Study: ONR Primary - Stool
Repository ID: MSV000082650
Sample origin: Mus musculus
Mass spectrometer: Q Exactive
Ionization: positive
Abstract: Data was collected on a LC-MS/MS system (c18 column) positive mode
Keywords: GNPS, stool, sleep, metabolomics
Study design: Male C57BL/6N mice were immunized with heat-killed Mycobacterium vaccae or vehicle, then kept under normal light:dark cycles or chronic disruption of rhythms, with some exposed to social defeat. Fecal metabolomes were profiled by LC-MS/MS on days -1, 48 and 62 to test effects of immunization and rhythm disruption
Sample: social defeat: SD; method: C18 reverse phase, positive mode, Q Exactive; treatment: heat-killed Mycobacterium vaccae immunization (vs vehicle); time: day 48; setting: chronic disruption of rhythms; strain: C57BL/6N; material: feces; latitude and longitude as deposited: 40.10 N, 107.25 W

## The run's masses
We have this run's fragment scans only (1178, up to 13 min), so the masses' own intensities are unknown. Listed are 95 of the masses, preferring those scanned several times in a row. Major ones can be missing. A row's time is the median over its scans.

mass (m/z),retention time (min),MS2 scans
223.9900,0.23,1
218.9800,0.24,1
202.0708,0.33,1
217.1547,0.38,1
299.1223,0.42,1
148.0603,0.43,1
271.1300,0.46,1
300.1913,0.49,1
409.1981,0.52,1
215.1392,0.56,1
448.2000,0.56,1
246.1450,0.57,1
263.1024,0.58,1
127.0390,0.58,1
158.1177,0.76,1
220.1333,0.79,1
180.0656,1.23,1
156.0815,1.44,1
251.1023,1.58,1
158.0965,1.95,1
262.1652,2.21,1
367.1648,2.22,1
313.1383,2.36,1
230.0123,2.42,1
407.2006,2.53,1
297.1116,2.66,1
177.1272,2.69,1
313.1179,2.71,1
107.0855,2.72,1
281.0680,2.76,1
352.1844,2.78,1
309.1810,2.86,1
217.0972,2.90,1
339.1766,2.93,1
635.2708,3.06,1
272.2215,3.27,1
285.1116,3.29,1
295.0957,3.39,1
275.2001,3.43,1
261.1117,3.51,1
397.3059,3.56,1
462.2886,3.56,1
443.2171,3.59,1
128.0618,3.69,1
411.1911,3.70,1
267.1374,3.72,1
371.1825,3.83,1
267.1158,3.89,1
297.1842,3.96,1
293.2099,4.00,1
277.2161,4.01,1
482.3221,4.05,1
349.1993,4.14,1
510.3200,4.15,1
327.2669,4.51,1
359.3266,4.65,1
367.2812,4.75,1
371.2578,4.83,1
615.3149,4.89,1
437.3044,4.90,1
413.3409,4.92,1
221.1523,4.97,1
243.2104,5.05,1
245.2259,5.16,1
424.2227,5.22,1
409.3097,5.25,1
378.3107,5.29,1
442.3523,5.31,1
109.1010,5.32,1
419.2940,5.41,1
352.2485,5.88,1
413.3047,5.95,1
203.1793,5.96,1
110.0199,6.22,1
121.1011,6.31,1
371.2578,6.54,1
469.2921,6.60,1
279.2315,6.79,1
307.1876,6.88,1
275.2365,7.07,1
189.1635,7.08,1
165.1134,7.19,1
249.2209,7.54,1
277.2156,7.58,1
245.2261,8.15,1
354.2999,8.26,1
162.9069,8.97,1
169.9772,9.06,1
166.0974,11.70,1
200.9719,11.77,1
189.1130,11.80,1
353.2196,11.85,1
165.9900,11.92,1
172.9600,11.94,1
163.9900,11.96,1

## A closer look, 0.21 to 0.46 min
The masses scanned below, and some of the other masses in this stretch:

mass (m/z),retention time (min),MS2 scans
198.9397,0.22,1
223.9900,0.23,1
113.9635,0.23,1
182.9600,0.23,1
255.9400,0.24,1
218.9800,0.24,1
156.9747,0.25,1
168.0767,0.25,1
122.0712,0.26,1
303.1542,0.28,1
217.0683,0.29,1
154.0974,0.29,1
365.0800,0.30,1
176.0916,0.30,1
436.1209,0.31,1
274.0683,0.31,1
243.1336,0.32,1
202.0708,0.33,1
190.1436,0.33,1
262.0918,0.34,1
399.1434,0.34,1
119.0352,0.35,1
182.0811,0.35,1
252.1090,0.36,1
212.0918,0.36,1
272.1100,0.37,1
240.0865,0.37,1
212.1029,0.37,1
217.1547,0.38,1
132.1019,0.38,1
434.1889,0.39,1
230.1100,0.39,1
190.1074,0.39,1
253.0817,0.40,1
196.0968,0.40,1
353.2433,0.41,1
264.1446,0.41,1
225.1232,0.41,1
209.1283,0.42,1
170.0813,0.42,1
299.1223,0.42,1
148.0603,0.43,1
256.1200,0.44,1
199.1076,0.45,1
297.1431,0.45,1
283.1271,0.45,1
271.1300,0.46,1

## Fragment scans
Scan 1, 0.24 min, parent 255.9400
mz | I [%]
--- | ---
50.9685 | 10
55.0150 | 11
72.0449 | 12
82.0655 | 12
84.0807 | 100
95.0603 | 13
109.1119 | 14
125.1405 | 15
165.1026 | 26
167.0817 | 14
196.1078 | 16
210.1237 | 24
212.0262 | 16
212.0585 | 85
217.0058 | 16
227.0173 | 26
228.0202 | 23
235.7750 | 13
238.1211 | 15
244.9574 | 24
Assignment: Reads as inorganic or metal-containing ion. This scan alone may not settle the call.

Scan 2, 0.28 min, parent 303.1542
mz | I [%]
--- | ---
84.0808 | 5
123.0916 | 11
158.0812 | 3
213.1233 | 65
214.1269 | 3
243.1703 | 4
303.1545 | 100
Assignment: C13H23N2O6+; most likely C13H22N2O6 as [M+H]+. No structure assigned.
Chance of each structure for C13H22N2O6 [M+H]+: Palythinol, COC1=C(NC(C)CO)CC(O)(CO)CC1=NCC(=O)O: 16%; COC1=C(NCCO)CC(O)(CO)CC1=[N+](C)CC(=O)[O-]: 6%; not listed: 78%
Annotated peaks: 84.0808 C5H10N+; 123.0916 C7H11N2+; 158.0812 C7H12NO3+; 213.1233 C10H17N2O3+ (loss of C3H6O3); 303.1545 C13H23N2O6+ (precursor)

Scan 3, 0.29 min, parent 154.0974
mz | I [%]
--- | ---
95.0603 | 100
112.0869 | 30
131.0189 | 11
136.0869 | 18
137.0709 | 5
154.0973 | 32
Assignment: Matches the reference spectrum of N-Acetylhistamine. Formula C7H11N3O, ion [M+H]+, structure CC(=O)NCCc1c[nH]cn1. Belongs to Carboxylic acids and derivatives.
Annotated peaks: 95.0603 C5H7N2+ (piece *CCc1c[nH]cn1); 112.0869 C5H10N3+ (loss of C2H2O); 136.0869 C7H10N3+ (loss of H2O); 137.0709 C7H9N2O+ (loss of NH3); 154.0973 C7H12N3O+ (precursor)

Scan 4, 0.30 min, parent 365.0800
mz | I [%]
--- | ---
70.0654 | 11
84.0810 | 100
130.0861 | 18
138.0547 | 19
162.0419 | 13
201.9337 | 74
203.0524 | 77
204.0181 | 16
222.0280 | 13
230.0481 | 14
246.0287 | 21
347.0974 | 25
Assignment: Low-mass fragments fit 84.0810 C5H10N+, 70.0654 C4H8N+.

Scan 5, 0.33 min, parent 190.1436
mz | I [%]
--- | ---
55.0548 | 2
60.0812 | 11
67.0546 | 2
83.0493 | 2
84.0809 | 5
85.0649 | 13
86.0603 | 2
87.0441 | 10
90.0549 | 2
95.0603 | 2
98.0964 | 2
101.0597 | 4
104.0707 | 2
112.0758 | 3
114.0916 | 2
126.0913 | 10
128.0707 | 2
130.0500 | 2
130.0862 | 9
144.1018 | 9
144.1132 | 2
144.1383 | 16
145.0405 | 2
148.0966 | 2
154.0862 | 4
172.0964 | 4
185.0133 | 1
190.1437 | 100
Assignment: The ion is C9H20NO3+.
Annotated peaks: 55.0548 C4H7+; 60.0812 C3H10N+; 67.0546 C5H7+; 83.0493 C5H7O+; 84.0809 C5H10N+; 85.0649 C5H9O+; 86.0603 C4H8NO+; 87.0441 C4H7O2+; 90.0549 C3H8NO2+; 98.0964 C6H12N+ (loss of C3H8O3); 101.0597 C5H9O2+ (loss of C4H11NO); 104.0707 C4H10NO2+ (loss of C5H10O); 112.0758 C6H10NO+; 114.0916 C6H12NO+ (loss of C3H8O2); 126.0913 C7H12NO+; 128.0707 C6H10NO2+; 130.0862 C6H12NO2+ (loss of C3H8O); 144.1018 C7H14NO2+ (loss of C2H6O); 144.1383 C8H18NO+ (loss of CH2O2); 148.0966 C6H14NO3+ (loss of C3H6); 190.1437 C9H20NO3+ (precursor)

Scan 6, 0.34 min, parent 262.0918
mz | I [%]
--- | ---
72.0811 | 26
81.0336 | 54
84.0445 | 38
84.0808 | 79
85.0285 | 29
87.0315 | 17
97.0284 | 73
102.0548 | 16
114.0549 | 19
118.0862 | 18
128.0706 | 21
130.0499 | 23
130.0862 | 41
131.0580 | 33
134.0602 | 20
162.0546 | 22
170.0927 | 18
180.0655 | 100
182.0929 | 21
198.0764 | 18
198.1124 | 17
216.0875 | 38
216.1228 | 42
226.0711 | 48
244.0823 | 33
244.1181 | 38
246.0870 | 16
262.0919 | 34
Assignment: The ion is C10H16NO7+.
Annotated peaks: 72.0811 C4H10N+; 81.0336 C5H5O+; 84.0445 C4H6NO+; 84.0808 C5H10N+; 85.0285 C4H5O2+; 97.0284 C5H5O2+; 102.0548 C4H8NO2+; 114.0549 C5H8NO2+; 118.0862 C5H12NO2+; 128.0706 C6H10NO2+; 130.0499 C5H8NO3+; 130.0862 C6H12NO2+; 134.0602 C8H8NO+; 162.0546 C9H8NO2+; 180.0655 C9H10NO3+; 198.0764 C9H12NO4+ (loss of CH2O2 + H2O); 216.0875 C9H14NO5+ (loss of CH2O2); 226.0711 C10H12NO5+ (loss of 2 H2O); 244.0823 C10H14NO6+ (loss of H2O); 262.0919 C10H16NO7+ (precursor)

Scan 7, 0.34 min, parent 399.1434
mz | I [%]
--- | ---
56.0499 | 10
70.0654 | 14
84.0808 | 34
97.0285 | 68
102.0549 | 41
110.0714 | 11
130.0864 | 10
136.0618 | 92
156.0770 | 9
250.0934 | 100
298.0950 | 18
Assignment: Level 2: S-adenosyl-L-methionine | C15H22N6O5S | [M+H]+ | C[S+](CCC(N)C(=O)[O-])CC1OC(n2cnc3c(N)ncnc32)C(O)C1O Regioisomers cannot be ruled out by MS2. Belongs to Nucleosides, nucleotides, and analogues > 5-deoxyribonucleosides.
Annotated peaks: 97.0285 C5H5O2+; 102.0549 C4H8NO2+; 136.0618 C5H6N5+ protonated adenine; 250.0934 C10H12N5O3+ (piece *CC1OC(n2cnc3c(N)ncnc32)C(O)C1O)

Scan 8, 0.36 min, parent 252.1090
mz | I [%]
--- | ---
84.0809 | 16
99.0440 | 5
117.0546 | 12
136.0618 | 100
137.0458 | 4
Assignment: Formula C10H13N5O3, ion [M+H]+. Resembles Deoxyadenosine (Nc1ncnc2c1ncn2C1CC(O)C(CO)O1) but not peak for peak; possibly an isomer.
Annotated peaks: 99.0440 C5H7O2+; 117.0546 C5H9O3+; 136.0618 C5H6N5+

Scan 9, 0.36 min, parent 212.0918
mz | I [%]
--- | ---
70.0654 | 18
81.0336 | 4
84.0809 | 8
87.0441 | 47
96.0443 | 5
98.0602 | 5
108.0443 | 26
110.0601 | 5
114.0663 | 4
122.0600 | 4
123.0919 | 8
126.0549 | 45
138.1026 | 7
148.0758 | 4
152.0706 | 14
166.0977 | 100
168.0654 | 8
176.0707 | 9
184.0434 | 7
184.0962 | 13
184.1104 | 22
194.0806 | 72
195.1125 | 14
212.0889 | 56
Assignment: C10H14NO4+; most likely C10H13NO4 as [M+H]+. No structure assigned.
Chance of each structure for C10H13NO4 [M+H]+: 4-[2-formyl-5-(hydroxymethyl)pyrrol-1-yl]butanoic acid, O=Cc1ccc(CO)n1CCCC(=O)O: 14%; not listed: 86%
Annotated peaks: 70.0654 C4H8N+; 81.0336 C5H5O+; 84.0809 C5H10N+; 87.0441 C4H7O2+; 96.0443 C5H6NO+; 98.0602 C5H8NO+; 108.0443 C6H6NO+; 110.0601 C6H8NO+; 122.0600 C7H8NO+ (loss of C3H6O3); 126.0549 C6H8NO2+ (loss of C4H6O2); 148.0758 C9H10NO+ (loss of CH2O2 + H2O); 152.0706 C8H10NO2+ (loss of C2H4O2); 168.0654 C8H10NO3+ (loss of C2H4O); 176.0707 C10H10NO2+ (loss of 2 H2O); 184.0962 C9H14NO3+ (loss of CO); 194.0806 C10H12NO3+ (loss of H2O)

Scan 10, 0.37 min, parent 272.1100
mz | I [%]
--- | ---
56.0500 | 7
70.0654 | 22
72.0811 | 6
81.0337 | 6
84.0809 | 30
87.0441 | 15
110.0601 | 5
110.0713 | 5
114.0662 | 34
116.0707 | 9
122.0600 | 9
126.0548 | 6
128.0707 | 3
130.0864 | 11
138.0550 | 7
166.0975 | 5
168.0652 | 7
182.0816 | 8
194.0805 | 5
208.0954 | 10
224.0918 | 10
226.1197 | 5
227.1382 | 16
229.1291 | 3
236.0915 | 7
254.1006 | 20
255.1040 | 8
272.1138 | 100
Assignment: Losses from the precursor: H2O to 254.1006, CH2O2 + H2O to 208.0954. Low-mass fragments fit 166.0975 C8H12N3O+, 130.0864 C6H12NO2+, 128.0707 C6H10NO2+, 122.0600 C7H8NO+, 116.0707 C5H10NO2+, 114.0662 C4H8N3O+, 110.0713 C5H8N3+, 110.0601 C6H8NO+, 87.0441 C4H7O2+, 84.0809 C5H10N+, 81.0337 C5H5O+, 72.0811 C4H10N+, 70.0654 C4H8N+, 56.0500 C3H6N+.

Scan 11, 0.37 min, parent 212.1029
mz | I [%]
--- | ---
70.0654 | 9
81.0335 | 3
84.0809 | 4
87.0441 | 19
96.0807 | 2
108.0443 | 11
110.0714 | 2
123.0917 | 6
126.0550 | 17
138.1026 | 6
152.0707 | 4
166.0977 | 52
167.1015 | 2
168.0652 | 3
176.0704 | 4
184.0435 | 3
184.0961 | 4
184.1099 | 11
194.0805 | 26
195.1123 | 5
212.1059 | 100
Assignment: Losses from the precursor: CH2O2 to 166.0977, C2H2O3 to 138.1026. Low-mass fragments fit 152.0707 C8H10NO2+, 138.1026 C7H12N3+, 126.0550 C6H8NO2+, 123.0917 C7H11N2+, 108.0443 C6H6NO+, 87.0441 C4H7O2+, 84.0809 C5H10N+, 81.0335 C5H5O+, 70.0654 C4H8N+.

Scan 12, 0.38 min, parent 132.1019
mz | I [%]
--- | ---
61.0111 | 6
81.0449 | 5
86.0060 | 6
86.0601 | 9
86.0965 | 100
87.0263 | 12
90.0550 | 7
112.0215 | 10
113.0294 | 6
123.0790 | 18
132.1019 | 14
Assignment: [M+H]+ of C6H13NO2; a weak lead is Leucine, CC(C)CC(N)C(=O)O or something close to it. Class: Carboxylic acids and derivatives.
Annotated peaks: 86.0601 C4H8NO+ (loss of C2H6O); 86.0965 C5H12N+ (loss of CH2O2); 90.0550 C3H8NO2+ (loss of C3H6); 132.1019 C6H14NO2+ (precursor)

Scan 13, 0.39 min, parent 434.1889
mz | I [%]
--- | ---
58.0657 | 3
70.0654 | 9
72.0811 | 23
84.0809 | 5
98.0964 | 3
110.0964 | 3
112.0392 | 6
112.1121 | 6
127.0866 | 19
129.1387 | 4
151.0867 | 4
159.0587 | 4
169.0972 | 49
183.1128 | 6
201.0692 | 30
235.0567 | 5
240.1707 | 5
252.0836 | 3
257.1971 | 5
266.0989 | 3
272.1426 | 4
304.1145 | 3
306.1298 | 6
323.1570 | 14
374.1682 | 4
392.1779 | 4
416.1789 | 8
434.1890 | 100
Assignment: C17H32N5O4S2+; most likely C17H31N5O4S2 as [M+H]+. No structure assigned. Class: Carboxylic acids and derivatives.
Annotated peaks: 58.0657 C3H8N+; 70.0654 C4H8N+; 72.0811 C4H10N+; 84.0809 C5H10N+; 98.0964 C6H12N+; 110.0964 C7H12N+; 112.0392 C5H6NO2+; 112.1121 C7H14N+; 127.0866 C6H11N2O+; 129.1387 C7H17N2+; 151.0867 C8H11N2O+; 159.0587 C6H11N2OS+; 169.0972 C8H13N2O2+; 183.1128 C9H15N2O2+; 240.1707 C12H22N3O2+; 257.1971 C12H25N4O2+; 266.0989 C9H20N3O2S2+; 272.1426 C12H22N3O2S+; 304.1145 C12H22N3O2S2+; 306.1298 C12H24N3O2S2+; 323.1570 C12H27N4O2S2+; 374.1682 C15H28N5O2S2+ (loss of C2H4O2); 392.1779 C15H30N5O3S2+ (loss of C2H2O); 416.1789 C17H30N5O3S2+ (loss of H2O); 434.1890 C17H32N5O4S2+ (precursor)

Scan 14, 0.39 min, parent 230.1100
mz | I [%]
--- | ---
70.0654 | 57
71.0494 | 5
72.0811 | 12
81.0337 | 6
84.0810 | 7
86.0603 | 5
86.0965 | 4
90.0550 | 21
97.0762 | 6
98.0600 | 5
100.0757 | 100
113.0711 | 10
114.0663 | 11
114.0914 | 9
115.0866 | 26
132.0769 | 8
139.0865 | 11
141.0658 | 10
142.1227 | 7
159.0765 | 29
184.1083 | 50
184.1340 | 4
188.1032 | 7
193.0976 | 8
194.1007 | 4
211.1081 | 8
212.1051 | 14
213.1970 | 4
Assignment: Low-mass fragments fit 115.0866 C5H11N2O+, 100.0757 C5H10NO+, 90.0550 C3H8NO2+, 86.0603 C4H8NO+, 72.0811 C4H10N+, 70.0654 C4H8N+.

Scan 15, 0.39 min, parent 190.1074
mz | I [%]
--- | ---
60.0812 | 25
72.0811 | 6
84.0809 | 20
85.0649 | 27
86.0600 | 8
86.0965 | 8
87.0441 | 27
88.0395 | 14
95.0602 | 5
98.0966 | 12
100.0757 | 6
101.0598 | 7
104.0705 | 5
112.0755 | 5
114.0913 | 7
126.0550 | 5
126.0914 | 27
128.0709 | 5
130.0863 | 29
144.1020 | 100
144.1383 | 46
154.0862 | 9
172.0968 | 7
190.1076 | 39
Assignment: The ion is C8H16NO4+.
Annotated peaks: 60.0812 C3H10N+; 72.0811 C4H10N+; 84.0809 C5H10N+; 85.0649 C5H9O+; 86.0600 C4H8NO+; 86.0965 C5H12N+; 87.0441 C4H7O2+; 88.0395 C3H6NO2+; 98.0966 C6H12N+ (loss of C2H4O4); 100.0757 C5H10NO+ (loss of C3H6O3); 101.0598 C5H9O2+ (loss of C3H7NO2); 104.0705 C4H10NO2+ (loss of C4H6O2); 112.0755 C6H10NO+ (loss of C2H6O3); 114.0913 C6H12NO+ (loss of C2H4O3); 126.0550 C6H8NO2+; 126.0914 C7H12NO+ (loss of CH2O2 + H2O); 128.0709 C6H10NO2+ (loss of C2H6O2); 130.0863 C6H12NO2+ (loss of C2H4O2); 144.1020 C7H14NO2+ (loss of CH2O2); 154.0862 C8H12NO2+ (loss of 2 H2O); 172.0968 C8H14NO3+ (loss of H2O); 190.1076 C8H16NO4+ (precursor)

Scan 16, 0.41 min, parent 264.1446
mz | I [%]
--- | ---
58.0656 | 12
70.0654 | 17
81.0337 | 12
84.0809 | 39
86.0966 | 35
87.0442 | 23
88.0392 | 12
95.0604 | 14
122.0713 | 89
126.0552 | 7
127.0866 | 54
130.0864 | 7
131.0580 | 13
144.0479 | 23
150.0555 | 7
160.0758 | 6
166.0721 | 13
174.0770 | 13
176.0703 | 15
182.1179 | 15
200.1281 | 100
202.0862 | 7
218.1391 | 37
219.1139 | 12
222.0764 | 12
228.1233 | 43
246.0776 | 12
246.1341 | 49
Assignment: Best ion formula, uncertain: C11H22NO6+.
Chance of each structure for C11H21NO6 [M+H]+: CC(C)CC(NCC(=O)C(O)C(O)CO)C(=O)O: 32%; not listed: 68%
Annotated peaks: 58.0656 C3H8N+; 70.0654 C4H8N+; 81.0337 C5H5O+; 84.0809 C5H10N+; 86.0966 C5H12N+; 87.0442 C4H7O2+; 88.0392 C3H6NO2+; 126.0552 C6H8NO2+; 130.0864 C6H12NO2+; 150.0555 C8H8NO2+; 160.0758 C10H10NO+; 174.0770 C7H12NO4+ (loss of C4H10O2); 176.0703 C10H10NO2+; 182.1179 C10H16NO2+; 200.1281 C10H18NO3+ (loss of CH2O2 + H2O); 218.1391 C10H20NO4+ (loss of CH2O2); 228.1233 C11H18NO4+ (loss of 2 H2O); 246.1341 C11H20NO5+ (loss of H2O)

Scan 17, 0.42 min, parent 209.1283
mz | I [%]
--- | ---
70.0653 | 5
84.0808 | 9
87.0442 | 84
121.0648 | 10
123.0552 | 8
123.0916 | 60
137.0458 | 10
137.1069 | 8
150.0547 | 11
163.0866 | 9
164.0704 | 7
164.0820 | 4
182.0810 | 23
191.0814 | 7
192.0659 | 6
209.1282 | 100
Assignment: Best ion formula, uncertain: C11H17N2O2+.
Annotated peaks: 70.0653 C4H8N+; 84.0808 C5H10N+; 87.0442 C4H7O2+; 121.0648 C8H9O+ (loss of C3H8N2O); 123.0552 C6H7N2O+ (loss of C5H10O); 123.0916 C7H11N2+ (loss of C4H6O2); 137.1069 C8H13N2+ (loss of C3H4O2); 150.0547 C8H8NO2+ (loss of C3H9N); 163.0866 C9H11N2O+ (loss of C2H6O); 164.0704 C9H10NO2+ (loss of C2H7N); 209.1282 C11H17N2O2+ (precursor)

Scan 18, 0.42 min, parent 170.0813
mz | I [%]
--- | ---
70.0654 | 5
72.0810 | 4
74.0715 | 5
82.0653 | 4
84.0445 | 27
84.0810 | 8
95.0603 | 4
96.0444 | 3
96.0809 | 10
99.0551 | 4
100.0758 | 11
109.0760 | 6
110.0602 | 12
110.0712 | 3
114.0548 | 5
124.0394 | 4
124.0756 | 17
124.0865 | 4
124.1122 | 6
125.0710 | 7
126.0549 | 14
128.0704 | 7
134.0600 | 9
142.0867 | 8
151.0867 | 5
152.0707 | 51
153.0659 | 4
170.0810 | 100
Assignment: The ion is C8H12NO3+.
Annotated peaks: 70.0654 C4H8N+; 72.0810 C4H10N+ (loss of C4H2O3); 82.0653 C5H8N+ (loss of C3H4O3); 84.0445 C4H6NO+ (loss of C4H6O2); 84.0810 C5H10N+ (loss of C3H2O3); 96.0444 C5H6NO+ (loss of C3H6O2); 96.0809 C6H10N+ (loss of C2H2O3); 100.0758 C5H10NO+ (loss of C3H2O2); 110.0602 C6H8NO+ (loss of C2H4O2); 114.0548 C5H8NO2+ (loss of C3H4O); 124.0394 C6H6NO2+ (loss of C2H6O); 124.0756 C7H10NO+ (loss of CH2O2); 126.0549 C6H8NO2+ (loss of C2H4O); 128.0704 C6H10NO2+ (loss of C2H2O); 134.0600 C8H8NO+ (loss of 2 H2O); 142.0867 C7H12NO2+ (loss of CO); 152.0707 C8H10NO2+ (loss of H2O); 170.0810 C8H12NO3+ (precursor)

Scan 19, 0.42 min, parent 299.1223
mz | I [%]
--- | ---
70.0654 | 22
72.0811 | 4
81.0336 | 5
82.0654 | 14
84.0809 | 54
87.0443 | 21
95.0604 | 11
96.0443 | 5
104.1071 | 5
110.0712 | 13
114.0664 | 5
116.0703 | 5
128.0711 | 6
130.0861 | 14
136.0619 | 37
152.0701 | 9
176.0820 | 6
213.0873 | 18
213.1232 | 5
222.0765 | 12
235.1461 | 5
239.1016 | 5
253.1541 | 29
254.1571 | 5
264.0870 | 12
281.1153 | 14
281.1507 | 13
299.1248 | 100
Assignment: Best ion formula, uncertain: C13H19N2O6+. This ion alone may not settle the call.
Annotated peaks: 70.0654 C4H8N+; 72.0811 C4H10N+; 81.0336 C5H5O+; 82.0654 C5H8N+; 84.0809 C5H10N+; 87.0443 C4H7O2+; 95.0604 C5H7N2+; 96.0443 C5H6NO+; 104.1071 C5H14NO+; 116.0703 C5H10NO2+; 128.0711 C6H10NO2+; 130.0861 C6H12NO2+; 152.0701 C8H10NO2+; 213.0873 C9H13N2O4+ (loss of C4H6O2); 213.1232 C10H17N2O3+ (loss of C3H2O3); 222.0765 C11H12NO4+ (loss of C2H7NO2); 239.1016 C11H15N2O4+ (loss of C2H4O2); 264.0870 C13H14NO5+ (loss of H2O + NH3); 299.1248 C13H19N2O6+ (precursor)

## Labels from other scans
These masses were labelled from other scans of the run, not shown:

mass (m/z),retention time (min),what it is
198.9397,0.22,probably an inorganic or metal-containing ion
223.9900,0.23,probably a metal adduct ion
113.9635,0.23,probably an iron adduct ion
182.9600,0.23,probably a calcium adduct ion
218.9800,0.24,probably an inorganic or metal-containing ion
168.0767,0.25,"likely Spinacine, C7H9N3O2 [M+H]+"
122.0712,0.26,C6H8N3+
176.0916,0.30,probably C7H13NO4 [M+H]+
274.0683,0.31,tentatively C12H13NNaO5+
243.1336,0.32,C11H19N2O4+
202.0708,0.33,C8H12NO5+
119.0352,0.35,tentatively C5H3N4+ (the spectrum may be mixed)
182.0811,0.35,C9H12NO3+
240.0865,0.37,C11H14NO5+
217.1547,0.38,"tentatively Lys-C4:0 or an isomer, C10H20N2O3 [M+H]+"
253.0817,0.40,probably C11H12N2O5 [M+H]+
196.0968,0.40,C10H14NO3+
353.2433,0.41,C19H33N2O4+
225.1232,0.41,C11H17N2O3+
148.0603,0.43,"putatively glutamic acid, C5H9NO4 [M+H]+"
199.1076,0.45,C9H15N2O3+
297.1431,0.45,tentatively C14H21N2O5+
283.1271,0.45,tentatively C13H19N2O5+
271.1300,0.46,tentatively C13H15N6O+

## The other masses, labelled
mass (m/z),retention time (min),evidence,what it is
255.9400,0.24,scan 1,probably an inorganic or metal-containing ion
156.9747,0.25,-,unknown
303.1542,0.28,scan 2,probably C13H22N2O6 [M+H]+
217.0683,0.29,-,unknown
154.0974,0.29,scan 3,"putatively N-Acetylhistamine, C7H11N3O [M+H]+"
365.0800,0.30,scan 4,unknown
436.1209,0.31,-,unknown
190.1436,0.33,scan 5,C9H20NO3+
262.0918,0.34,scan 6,C10H16NO7+
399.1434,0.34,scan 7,"putatively S-adenosyl-L-methionine, C15H22N6O5S [M+H]+"
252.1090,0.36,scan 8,"tentatively Deoxyadenosine or an isomer, C10H13N5O3 [M+H]+"
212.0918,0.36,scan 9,probably C10H13NO4 [M+H]+
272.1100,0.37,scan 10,unknown
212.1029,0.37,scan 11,unknown
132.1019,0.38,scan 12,"tentatively Leucine or an isomer, C6H13NO2 [M+H]+"
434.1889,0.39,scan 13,probably C17H31N5O4S2 [M+H]+
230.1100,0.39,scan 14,unknown
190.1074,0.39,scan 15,C8H16NO4+
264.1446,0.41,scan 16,tentatively C11H22NO6+
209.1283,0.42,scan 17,tentatively C11H17N2O2+
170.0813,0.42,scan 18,C8H12NO3+
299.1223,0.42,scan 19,tentatively C13H19N2O6+
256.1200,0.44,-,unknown